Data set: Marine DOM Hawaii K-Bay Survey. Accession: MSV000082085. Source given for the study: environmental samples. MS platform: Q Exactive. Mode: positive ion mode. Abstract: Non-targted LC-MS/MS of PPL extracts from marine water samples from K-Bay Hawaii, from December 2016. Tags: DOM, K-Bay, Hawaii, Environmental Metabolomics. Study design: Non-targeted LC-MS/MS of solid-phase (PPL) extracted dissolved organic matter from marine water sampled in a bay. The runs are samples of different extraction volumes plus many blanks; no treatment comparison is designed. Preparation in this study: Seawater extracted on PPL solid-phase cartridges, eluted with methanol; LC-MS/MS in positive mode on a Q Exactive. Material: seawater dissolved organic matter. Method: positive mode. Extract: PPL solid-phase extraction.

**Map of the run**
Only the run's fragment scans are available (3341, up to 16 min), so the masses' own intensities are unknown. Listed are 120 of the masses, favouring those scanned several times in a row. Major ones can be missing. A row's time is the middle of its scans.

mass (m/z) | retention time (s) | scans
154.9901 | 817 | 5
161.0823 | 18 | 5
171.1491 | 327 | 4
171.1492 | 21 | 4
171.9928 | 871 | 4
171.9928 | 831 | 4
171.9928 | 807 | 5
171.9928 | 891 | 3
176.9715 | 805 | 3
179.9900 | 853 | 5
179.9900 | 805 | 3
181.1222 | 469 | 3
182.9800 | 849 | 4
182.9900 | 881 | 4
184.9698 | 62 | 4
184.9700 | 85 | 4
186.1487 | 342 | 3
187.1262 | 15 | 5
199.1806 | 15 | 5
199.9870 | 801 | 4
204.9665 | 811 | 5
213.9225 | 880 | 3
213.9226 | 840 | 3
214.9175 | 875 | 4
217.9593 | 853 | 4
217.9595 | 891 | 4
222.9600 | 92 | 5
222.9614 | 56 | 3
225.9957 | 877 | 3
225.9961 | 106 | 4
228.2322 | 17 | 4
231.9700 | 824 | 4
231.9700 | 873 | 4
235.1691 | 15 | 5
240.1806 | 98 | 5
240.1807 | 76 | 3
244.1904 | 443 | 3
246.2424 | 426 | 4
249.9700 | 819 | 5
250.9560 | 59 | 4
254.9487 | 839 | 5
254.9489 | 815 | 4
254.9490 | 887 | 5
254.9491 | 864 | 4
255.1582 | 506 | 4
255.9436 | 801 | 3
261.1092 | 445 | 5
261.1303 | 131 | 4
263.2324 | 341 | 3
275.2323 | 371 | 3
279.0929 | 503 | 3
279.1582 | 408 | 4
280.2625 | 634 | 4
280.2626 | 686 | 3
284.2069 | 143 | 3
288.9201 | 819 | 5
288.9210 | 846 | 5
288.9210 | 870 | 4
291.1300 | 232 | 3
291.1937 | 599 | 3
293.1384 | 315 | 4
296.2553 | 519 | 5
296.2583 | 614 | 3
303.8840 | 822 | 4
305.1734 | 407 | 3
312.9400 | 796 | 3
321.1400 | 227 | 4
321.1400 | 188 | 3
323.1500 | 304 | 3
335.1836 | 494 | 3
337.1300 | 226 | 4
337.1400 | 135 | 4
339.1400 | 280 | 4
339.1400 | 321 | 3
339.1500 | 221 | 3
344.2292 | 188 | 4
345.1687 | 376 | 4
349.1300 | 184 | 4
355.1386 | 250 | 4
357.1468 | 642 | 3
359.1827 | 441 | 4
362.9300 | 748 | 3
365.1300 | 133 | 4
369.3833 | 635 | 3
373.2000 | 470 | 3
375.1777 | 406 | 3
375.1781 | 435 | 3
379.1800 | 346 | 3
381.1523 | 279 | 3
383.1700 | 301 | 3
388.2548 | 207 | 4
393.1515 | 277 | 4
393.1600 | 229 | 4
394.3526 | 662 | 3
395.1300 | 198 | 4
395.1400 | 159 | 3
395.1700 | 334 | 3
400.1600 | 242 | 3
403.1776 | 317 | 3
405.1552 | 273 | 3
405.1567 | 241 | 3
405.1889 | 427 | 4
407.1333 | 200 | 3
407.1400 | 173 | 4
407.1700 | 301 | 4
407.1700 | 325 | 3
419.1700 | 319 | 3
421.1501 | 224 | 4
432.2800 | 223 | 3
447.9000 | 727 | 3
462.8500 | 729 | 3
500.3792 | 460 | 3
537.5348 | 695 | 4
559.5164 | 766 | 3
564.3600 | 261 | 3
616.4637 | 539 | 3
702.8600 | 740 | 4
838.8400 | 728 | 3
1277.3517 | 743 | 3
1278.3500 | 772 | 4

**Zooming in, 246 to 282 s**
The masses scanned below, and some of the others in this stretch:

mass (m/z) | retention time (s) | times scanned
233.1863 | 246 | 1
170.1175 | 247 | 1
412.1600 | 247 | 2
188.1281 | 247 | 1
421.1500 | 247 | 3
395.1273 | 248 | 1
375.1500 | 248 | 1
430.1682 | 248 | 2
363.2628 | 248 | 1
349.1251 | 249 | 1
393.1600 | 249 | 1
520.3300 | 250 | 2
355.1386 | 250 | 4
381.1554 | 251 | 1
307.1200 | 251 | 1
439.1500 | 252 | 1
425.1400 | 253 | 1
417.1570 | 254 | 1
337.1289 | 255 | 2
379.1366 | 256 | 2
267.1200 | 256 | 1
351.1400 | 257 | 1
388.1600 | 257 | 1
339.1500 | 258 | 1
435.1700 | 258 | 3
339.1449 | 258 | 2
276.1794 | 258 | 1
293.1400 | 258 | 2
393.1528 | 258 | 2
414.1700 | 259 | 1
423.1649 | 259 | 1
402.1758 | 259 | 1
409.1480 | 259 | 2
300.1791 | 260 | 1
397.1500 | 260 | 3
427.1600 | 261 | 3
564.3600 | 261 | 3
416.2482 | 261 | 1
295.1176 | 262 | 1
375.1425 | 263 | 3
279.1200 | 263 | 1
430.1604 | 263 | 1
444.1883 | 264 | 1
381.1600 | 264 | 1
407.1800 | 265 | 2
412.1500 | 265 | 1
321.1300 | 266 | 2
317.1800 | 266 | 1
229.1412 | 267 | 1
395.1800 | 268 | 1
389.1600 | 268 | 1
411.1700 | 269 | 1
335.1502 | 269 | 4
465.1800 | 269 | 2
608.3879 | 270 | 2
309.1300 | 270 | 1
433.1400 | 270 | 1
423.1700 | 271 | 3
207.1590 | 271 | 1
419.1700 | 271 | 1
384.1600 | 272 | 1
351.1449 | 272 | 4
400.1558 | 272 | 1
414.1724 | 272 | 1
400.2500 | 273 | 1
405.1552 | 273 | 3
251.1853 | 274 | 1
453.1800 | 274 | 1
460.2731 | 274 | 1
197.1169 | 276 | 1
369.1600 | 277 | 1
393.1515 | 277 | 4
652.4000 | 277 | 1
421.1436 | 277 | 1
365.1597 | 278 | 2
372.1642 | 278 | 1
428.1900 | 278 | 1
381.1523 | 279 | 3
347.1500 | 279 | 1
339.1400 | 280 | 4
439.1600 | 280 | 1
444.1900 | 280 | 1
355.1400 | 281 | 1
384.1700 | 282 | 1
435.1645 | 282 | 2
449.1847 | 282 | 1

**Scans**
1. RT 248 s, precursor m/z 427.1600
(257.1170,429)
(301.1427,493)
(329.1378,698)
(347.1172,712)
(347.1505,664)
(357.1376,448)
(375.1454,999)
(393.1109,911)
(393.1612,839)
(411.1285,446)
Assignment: C20H27O10+; most likely C20H26O10 as [M+H]+. No structure assigned. Confidence 0.93.
Fragment ions:
411.1285 C19H23O10+
347.1505 C19H23O6+
329.1378 C19H21O5+
301.1427 C18H21O4+
257.1170 C16H17O3+

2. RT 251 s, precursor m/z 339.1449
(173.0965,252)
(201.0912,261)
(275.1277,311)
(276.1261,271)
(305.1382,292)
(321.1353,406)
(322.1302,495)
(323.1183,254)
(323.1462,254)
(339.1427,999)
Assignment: C17H23O7+; most likely C17H22O7 as [M+H]+. No structure assigned. Confidence 0.92.
Fragment ions:
339.1427 C17H23O7+ precursor
321.1353 C17H21O6+
275.1277 C16H19O4+
201.0912 C13H13O2+
173.0965 C12H13O+

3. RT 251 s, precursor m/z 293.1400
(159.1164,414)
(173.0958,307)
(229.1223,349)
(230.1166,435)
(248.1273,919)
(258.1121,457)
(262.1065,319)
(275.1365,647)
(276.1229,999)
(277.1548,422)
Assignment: Reads as calcium adduct ion (CaC13H23N3O2+). Confidence 0.52.

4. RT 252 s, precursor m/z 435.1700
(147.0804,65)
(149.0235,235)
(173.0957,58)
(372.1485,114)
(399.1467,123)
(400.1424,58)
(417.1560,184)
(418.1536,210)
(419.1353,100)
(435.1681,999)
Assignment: Formula: undetermined. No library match.

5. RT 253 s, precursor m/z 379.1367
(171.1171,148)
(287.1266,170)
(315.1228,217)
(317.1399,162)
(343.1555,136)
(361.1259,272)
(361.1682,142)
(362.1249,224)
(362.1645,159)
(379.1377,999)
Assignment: C19H23O8+; most likely C19H22O8 as [M+H]+. No structure assigned. This scan alone may not settle the call. Confidence 0.72.
Fragment ions:
379.1377 C19H23O8+ precursor
361.1259 C19H21O7+
317.1399 C18H21O5+
315.1228 C18H19O5+
287.1266 C17H19O4+
171.1171 C13H15+

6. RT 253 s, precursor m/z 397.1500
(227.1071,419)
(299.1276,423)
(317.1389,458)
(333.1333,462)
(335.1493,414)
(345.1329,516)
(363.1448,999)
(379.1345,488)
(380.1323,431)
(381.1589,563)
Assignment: Likely metal adduct ion. Confidence 0.77.

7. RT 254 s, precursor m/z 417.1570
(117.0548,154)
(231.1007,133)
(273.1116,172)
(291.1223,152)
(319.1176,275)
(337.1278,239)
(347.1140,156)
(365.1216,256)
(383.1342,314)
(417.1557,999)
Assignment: By mass alone: 117.0548 C5H9O3+. Formula: undetermined. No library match.

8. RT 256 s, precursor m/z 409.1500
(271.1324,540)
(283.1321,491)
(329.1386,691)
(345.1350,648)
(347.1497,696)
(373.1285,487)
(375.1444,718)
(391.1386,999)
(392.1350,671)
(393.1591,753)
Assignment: Neutral losses: H2O to 391.1386, 2 H2O to 373.1285, CH2O2 + H2O to 345.1350. Formula: undetermined. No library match.

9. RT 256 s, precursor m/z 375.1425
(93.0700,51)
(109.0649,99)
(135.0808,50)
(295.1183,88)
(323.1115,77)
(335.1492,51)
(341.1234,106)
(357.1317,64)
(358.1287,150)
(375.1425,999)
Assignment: Tentative composition C20H23O7+. This scan alone may not settle the call. Confidence 0.87.
Chance of each structure for C20H22O7 [M+H]+:
0.10 Saudin, CC1C(=O)OC23CCC4(C)C(=O)OCC45OC(c4ccoc4)(CC1C25C)O3
0.90 not listed
Fragment ions:
375.1425 C20H23O7+ precursor
357.1317 C20H21O6+
323.1115 C16H19O7+
295.1183 C15H19O6+
135.0808 C9H11O+
109.0649 C7H9O+
93.0700 C7H9+

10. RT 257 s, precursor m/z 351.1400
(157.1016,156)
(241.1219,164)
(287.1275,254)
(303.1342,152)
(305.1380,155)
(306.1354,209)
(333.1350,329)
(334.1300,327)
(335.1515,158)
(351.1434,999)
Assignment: By mass alone: 157.1016 C12H13+. Formula: undetermined. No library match.

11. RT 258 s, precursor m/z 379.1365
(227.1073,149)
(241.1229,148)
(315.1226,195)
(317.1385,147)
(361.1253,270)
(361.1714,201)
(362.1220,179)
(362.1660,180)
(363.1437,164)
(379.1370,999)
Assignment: Reads as calcium adduct ion (CaC14H29NO6S+). Confidence 0.63.

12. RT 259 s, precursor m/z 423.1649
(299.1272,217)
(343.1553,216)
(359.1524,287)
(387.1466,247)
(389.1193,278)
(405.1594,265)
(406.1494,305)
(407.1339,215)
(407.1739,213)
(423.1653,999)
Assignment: Composition C21H27O9+; not identified further. Confidence 0.90.
Fragment ions:
423.1653 C21H27O9+ precursor
407.1339 C20H23O9+
387.1466 C21H23O7+
343.1553 C20H23O5+
299.1272 C18H19O4+

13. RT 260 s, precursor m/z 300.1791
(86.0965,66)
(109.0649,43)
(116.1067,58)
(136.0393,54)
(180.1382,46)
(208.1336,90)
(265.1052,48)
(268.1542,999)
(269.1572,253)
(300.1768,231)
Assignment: Tentative composition C15H26NO5+. This scan alone may not settle the call. Confidence 0.75.
Fragment ions:
268.1542 C14H22NO4+
208.1336 C12H18NO2+
180.1382 C11H18NO+
136.0393 C7H6NO2+
116.1067 C6H14NO+
109.0649 C7H9O+
86.0965 C5H12N+

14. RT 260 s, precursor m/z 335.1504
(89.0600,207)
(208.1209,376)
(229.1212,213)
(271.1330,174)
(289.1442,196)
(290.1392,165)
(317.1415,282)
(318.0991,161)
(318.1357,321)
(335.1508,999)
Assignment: Reads as calcium adduct ion (CaC15H25N3O3+). Confidence 0.58.

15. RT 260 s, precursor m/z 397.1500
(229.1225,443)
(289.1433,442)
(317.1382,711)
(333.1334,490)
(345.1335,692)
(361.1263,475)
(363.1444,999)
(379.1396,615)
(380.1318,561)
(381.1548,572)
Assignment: Likely metal adduct ion. Confidence 0.77.

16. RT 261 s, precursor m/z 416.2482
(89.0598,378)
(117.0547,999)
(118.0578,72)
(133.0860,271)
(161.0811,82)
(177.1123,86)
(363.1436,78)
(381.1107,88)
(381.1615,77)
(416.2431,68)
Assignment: [M+NH4]+ of C17H34O10; a weak lead is COC(=O)COCCOCCOCCOCCOCCOCCOCCO or something close to it. Confidence 0.52. Class: Carboxylic acids and derivatives.
Chance of each structure for C17H34O10 [M+NH4]+:
0.38 COC(=O)COCCOCCOCCOCCOCCOCCOCCO
0.62 not listed
Fragment ions:
177.1123 C8H17O4+
161.0811 C7H13O4+
133.0860 C6H13O3+
117.0547 C5H9O3+
89.0598 C4H9O2+

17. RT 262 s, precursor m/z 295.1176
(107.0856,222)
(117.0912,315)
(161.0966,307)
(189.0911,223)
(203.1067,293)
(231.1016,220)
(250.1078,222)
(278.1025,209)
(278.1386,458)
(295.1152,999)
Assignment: Neutral losses: CH2O2 + H2O to 231.1016. By mass alone: 107.0856 C8H11+. Formula: undetermined. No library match.

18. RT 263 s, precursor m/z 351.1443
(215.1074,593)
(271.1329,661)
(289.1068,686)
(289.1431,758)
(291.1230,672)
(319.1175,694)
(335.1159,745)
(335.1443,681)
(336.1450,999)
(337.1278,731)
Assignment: Tentative composition C18H23O7+. This scan alone may not settle the call. Confidence 0.88.
Fragment ions:
337.1278 C17H21O7+
319.1175 C17H19O6+
291.1230 C16H19O5+
289.1431 C17H21O4+
289.1068 C16H17O5+
271.1329 C17H19O3+
215.1074 C14H15O2+

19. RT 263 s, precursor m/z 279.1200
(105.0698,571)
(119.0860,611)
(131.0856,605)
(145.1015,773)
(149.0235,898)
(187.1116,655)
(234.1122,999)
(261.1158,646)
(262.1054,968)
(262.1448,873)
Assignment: By mass alone: 119.0860 C9H11+, 105.0698 C8H9+. Formula: undetermined. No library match.

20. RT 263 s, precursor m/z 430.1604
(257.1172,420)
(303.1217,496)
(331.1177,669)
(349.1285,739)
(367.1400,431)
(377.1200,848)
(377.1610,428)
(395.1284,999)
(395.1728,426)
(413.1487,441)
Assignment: Formula: undetermined. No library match.

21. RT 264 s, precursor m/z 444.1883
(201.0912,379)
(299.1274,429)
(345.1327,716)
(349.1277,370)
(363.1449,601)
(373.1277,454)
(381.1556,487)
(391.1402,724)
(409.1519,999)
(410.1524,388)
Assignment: Tentative composition C20H30NO10+. This scan alone may not settle the call. Confidence 0.50.
Fragment ions:
409.1519 C20H25O9+
391.1402 C20H23O8+
381.1556 C19H25O8+
373.1277 C20H21O7+
363.1449 C19H23O7+
349.1277 C18H21O7+
345.1327 C19H21O6+
299.1274 C18H19O4+
201.0912 C13H13O2+

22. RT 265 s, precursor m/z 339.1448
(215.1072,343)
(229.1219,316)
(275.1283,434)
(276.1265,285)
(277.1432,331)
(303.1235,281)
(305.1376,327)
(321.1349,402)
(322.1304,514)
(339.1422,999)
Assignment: C17H23O7+; most likely C17H22O7 as [M+H]+. No structure assigned. Confidence 0.92.
Fragment ions:
339.1422 C17H23O7+ precursor
321.1349 C17H21O6+
303.1235 C17H19O5+
277.1432 C16H21O4+
275.1283 C16H19O4+
229.1219 C15H17O2+
215.1072 C14H15O2+

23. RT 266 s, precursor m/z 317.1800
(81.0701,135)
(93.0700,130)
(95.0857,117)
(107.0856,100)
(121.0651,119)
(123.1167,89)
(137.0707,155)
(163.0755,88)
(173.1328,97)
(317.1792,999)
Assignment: By mass alone: 173.1328 C13H17+, 123.1167 C9H15+, 107.0856 C8H11+, 95.0857 C7H11+, 93.0700 C7H9+, 81.0701 C6H9+. Formula: undetermined. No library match.

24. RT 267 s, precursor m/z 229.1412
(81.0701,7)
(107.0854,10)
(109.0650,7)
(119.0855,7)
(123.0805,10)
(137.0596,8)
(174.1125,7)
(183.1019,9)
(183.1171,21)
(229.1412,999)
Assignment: Composition C10H22NaO4+; not identified further. This ion alone may not settle the call.

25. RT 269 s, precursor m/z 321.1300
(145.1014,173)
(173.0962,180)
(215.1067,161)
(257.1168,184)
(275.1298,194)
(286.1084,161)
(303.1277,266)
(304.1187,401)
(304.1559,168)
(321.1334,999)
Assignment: Tentative composition C17H21O6+. Confidence 0.79.
Fragment ions:
321.1334 C17H21O6+ precursor
275.1298 C16H19O4+
257.1168 C16H17O3+
215.1067 C14H15O2+
173.0962 C12H13O+
145.1014 C11H13+

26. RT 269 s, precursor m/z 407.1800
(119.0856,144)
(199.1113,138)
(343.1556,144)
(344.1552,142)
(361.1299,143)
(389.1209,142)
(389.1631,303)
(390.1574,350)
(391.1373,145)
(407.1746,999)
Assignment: By mass alone: 119.0856 C9H11+. Formula: undetermined. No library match.

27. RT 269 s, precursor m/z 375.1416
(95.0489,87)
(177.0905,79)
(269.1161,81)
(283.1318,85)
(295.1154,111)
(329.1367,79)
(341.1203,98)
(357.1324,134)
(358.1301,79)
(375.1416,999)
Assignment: Composition C20H23O7+; not identified further. This scan alone may not settle the call. Confidence 0.93.
Fragment ions:
375.1416 C20H23O7+ precursor
357.1324 C20H21O6+
329.1367 C19H21O5+
283.1318 C18H19O3+
269.1161 C17H17O3+
177.0905 C11H13O2+
95.0489 C6H7O+

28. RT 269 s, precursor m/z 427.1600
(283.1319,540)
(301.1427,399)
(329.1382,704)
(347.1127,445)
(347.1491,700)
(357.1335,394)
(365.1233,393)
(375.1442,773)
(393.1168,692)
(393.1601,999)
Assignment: Tentative composition C20H27O10+. Confidence 0.83.
Fragment ions:
393.1168 C19H21O9+
365.1233 C18H21O8+
347.1491 C19H23O6+
347.1127 C18H19O7+
329.1382 C19H21O5+
301.1427 C18H21O4+
283.1319 C18H19O3+

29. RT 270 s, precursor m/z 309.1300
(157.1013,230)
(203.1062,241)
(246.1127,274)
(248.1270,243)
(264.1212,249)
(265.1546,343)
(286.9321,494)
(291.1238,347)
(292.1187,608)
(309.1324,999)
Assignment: Tentative composition C16H21O6+. Confidence 0.63.
Fragment ions:
309.1324 C16H21O6+ precursor
291.1238 C16H19O5+
203.1062 C13H15O2+
157.1013 C12H13+

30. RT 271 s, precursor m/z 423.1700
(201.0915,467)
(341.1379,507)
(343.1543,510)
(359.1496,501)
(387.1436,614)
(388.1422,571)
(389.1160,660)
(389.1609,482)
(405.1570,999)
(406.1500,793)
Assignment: Formula: undetermined. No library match.

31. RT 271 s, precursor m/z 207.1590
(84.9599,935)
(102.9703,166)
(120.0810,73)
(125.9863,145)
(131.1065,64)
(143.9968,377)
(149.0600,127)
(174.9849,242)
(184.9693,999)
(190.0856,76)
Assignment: C10H23O4+; most likely C10H22O4 as [M+H]+. No structure assigned. Much of the strong signal is not assigned to this ion.

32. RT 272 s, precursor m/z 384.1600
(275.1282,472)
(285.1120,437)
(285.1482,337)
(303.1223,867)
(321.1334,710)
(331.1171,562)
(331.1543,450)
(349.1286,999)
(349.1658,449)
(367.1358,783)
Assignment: Reads as calcium adduct ion (CaC13H32N2O6S+). This scan alone may not settle the call. Confidence 0.67.

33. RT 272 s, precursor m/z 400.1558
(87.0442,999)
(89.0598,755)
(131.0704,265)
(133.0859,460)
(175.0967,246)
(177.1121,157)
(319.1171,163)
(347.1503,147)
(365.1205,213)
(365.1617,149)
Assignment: Likely metal adduct ion. Confidence 0.53.

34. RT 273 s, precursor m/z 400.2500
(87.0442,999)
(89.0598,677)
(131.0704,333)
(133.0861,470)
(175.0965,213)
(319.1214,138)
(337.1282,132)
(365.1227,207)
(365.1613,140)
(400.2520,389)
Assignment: By mass alone: 89.0598 C4H9O2+, 87.0442 C4H7O2+. Formula: undetermined. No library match.

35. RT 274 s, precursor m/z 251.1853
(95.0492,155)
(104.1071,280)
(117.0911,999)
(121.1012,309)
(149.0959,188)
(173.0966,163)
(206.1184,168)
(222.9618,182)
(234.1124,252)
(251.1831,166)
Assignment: C12H27O5+; most likely C12H26O5 as [M+H]+. No structure assigned. Confidence 0.93. Class: Organooxygen compounds. This scan alone may not settle the call.
Chance of each structure for C12H26O5 [M+H]+:
0.26 CC(O)COCC(C)OC(C)COCC(C)O
0.16 Tetrapropylene glycol, CC(O)COC(C)COC(C)COC(C)CO
0.15 CC(O)COC(C)COCC(C)OCC(C)O
0.08 1-[2-[2-(2-hydroxypropoxy)propoxy]propoxy]propan-2-ol, CC(O)COCC(C)OCC(C)OCC(C)O
0.08 3-[3-[3-(3-hydroxypropoxy)propoxy]propoxy]propan-1-ol, OCCCOCCCOCCCOCCCO
0.27 not listed
Fragment ions:
251.1831 C12H27O5+ precursor
149.0959 C10H13O+
121.1012 C9H13+
117.0911 C6H13O2+
95.0492 C6H7O+

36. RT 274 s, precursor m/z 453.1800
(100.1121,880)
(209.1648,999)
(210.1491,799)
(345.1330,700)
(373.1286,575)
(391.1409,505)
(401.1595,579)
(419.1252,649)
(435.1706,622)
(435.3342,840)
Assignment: Neutral losses: H2O to 435.1706. By mass alone: 100.1121 C6H14N+. Formula: undetermined. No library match.

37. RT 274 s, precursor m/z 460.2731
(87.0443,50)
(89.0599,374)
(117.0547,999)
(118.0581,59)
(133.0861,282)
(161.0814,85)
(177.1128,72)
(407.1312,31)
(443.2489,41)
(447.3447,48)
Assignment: Likely COC(=O)COCCOCCOCCOCCOCCOCCOCCOCCO (C19H38O11, [M+NH4]+). Confidence 0.72. Class: Carboxylic acids and derivatives.
Chance of each structure for C19H38O11 [M+NH4]+:
0.72 COC(=O)COCCOCCOCCOCCOCCOCCOCCOCCO
0.05 O=C(O)CCOCCOCCOCCOCCOCCOCCOCCOCCO
0.23 not listed
Fragment ions:
443.2489 C19H39O11+
177.1128 C8H17O4+
161.0814 C7H13O4+
133.0861 C6H13O3+
117.0547 C5H9O3+
89.0599 C4H9O2+
87.0443 C4H7O2+

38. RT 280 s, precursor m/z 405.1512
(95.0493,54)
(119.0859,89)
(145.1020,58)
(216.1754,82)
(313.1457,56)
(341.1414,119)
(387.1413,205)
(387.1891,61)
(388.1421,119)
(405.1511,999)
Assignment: Tentative composition C19H26NaO8+. Confidence 0.84.
Fragment ions:
405.1511 C19H26NaO8+ precursor
387.1413 C19H24NaO7+
313.1457 C19H21O4+
145.1020 C11H13+
119.0859 C9H11+
95.0493 C6H7O+

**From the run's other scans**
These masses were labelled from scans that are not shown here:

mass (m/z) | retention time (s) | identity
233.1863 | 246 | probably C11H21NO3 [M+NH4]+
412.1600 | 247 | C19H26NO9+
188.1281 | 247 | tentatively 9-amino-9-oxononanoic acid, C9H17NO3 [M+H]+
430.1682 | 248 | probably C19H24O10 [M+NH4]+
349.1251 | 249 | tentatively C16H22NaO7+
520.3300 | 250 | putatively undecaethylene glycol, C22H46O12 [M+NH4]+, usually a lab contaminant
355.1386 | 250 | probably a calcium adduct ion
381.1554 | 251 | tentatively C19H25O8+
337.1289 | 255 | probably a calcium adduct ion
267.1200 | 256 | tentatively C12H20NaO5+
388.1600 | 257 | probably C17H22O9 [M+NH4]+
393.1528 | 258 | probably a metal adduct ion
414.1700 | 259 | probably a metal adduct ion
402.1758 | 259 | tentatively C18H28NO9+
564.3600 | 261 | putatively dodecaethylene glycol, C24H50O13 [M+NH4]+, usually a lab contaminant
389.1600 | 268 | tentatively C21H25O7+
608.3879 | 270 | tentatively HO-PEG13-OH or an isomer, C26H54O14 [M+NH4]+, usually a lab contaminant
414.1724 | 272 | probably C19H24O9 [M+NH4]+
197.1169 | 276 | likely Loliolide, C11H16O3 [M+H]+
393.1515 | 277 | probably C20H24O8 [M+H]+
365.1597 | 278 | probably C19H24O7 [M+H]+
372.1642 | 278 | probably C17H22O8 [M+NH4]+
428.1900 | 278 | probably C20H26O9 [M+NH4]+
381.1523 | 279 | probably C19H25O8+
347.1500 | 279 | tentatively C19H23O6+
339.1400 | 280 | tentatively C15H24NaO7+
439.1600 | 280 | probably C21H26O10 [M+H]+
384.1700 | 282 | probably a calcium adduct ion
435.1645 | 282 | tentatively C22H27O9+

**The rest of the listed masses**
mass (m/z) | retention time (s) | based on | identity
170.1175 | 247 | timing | probably [M+H-H2O]+ of the molecule that gives 188.1281 (tentatively 9-amino-9-oxononanoic acid)
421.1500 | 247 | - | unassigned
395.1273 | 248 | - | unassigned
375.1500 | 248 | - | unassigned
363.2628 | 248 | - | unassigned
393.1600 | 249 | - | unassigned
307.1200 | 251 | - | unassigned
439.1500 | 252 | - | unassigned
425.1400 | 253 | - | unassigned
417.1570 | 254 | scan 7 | unassigned
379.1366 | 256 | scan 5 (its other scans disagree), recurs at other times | probably C19H22O8 [M+H]+ (perhaps background, or a peak's tail)
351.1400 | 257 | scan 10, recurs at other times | unassigned (perhaps background, or a peak's tail)
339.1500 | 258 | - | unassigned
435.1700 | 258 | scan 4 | unassigned
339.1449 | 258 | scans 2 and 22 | probably C17H22O7 [M+H]+
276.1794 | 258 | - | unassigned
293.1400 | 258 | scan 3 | probably a calcium adduct ion
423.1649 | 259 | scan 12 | C21H27O9+
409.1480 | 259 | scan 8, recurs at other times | unassigned (perhaps background, or a peak's tail)
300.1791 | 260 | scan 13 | tentatively C15H26NO5+
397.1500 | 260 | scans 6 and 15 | probably a metal adduct ion
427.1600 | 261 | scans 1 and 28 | probably C20H26O10 [M+H]+
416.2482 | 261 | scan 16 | tentatively COC(=O)COCCOCCOCCOCCOCCOCCOCCO or an isomer, C17H34O10 [M+NH4]+, usually a lab contaminant
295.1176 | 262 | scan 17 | unassigned
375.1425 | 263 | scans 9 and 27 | tentatively C20H23O7+
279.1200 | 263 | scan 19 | unassigned
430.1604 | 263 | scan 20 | unassigned
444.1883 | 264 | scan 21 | tentatively C20H30NO10+
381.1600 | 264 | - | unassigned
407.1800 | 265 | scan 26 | unassigned
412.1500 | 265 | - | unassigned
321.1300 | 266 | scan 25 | tentatively C17H21O6+
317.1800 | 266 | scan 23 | unassigned
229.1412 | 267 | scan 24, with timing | probably [M+Na]+ of the molecule that gives 207.1590 (C10H22O4)
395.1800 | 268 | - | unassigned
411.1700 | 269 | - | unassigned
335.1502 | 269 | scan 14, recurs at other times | probably a calcium adduct ion (perhaps background, or a peak's tail)
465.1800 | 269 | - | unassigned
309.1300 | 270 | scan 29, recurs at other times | tentatively C16H21O6+ (perhaps background, or a peak's tail)
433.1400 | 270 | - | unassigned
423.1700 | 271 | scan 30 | unassigned
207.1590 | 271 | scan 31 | probably C10H22O4 [M+H]+ (the spectrum may be mixed)
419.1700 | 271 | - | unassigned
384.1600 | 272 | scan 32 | probably a calcium adduct ion
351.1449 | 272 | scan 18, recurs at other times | tentatively C18H23O7+ (perhaps background, or a peak's tail)
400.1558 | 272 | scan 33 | probably a metal adduct ion
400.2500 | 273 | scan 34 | unassigned
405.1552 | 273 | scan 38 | tentatively C19H26NaO8+
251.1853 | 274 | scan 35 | probably C12H26O5 [M+H]+
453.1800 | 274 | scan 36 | unassigned
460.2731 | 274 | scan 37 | likely COC(=O)COCCOCCOCCOCCOCCOCCOCCOCCO, C19H38O11 [M+NH4]+, usually a lab contaminant
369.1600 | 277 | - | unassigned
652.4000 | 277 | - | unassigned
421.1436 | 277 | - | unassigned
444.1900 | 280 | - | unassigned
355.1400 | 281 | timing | probably [M+H]+ of the molecule that gives 372.1642 (C17H22O8)
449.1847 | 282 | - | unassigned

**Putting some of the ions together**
- At 247 s, 2 masses probably come from one molecule, tentatively 9-amino-9-oxononanoic acid (C9H17NO3): 188.1281 [M+H]+ and 170.1175 [M+H-H2O]+.
- At 271 s, 2 masses probably come from one molecule, C10H22O4: 207.1590 [M+H]+ and 229.1412 [M+Na]+.
- At 278 s, 2 masses probably come from one molecule, C17H22O8: 372.1642 [M+NH4]+ and 355.1400 [M+H]+.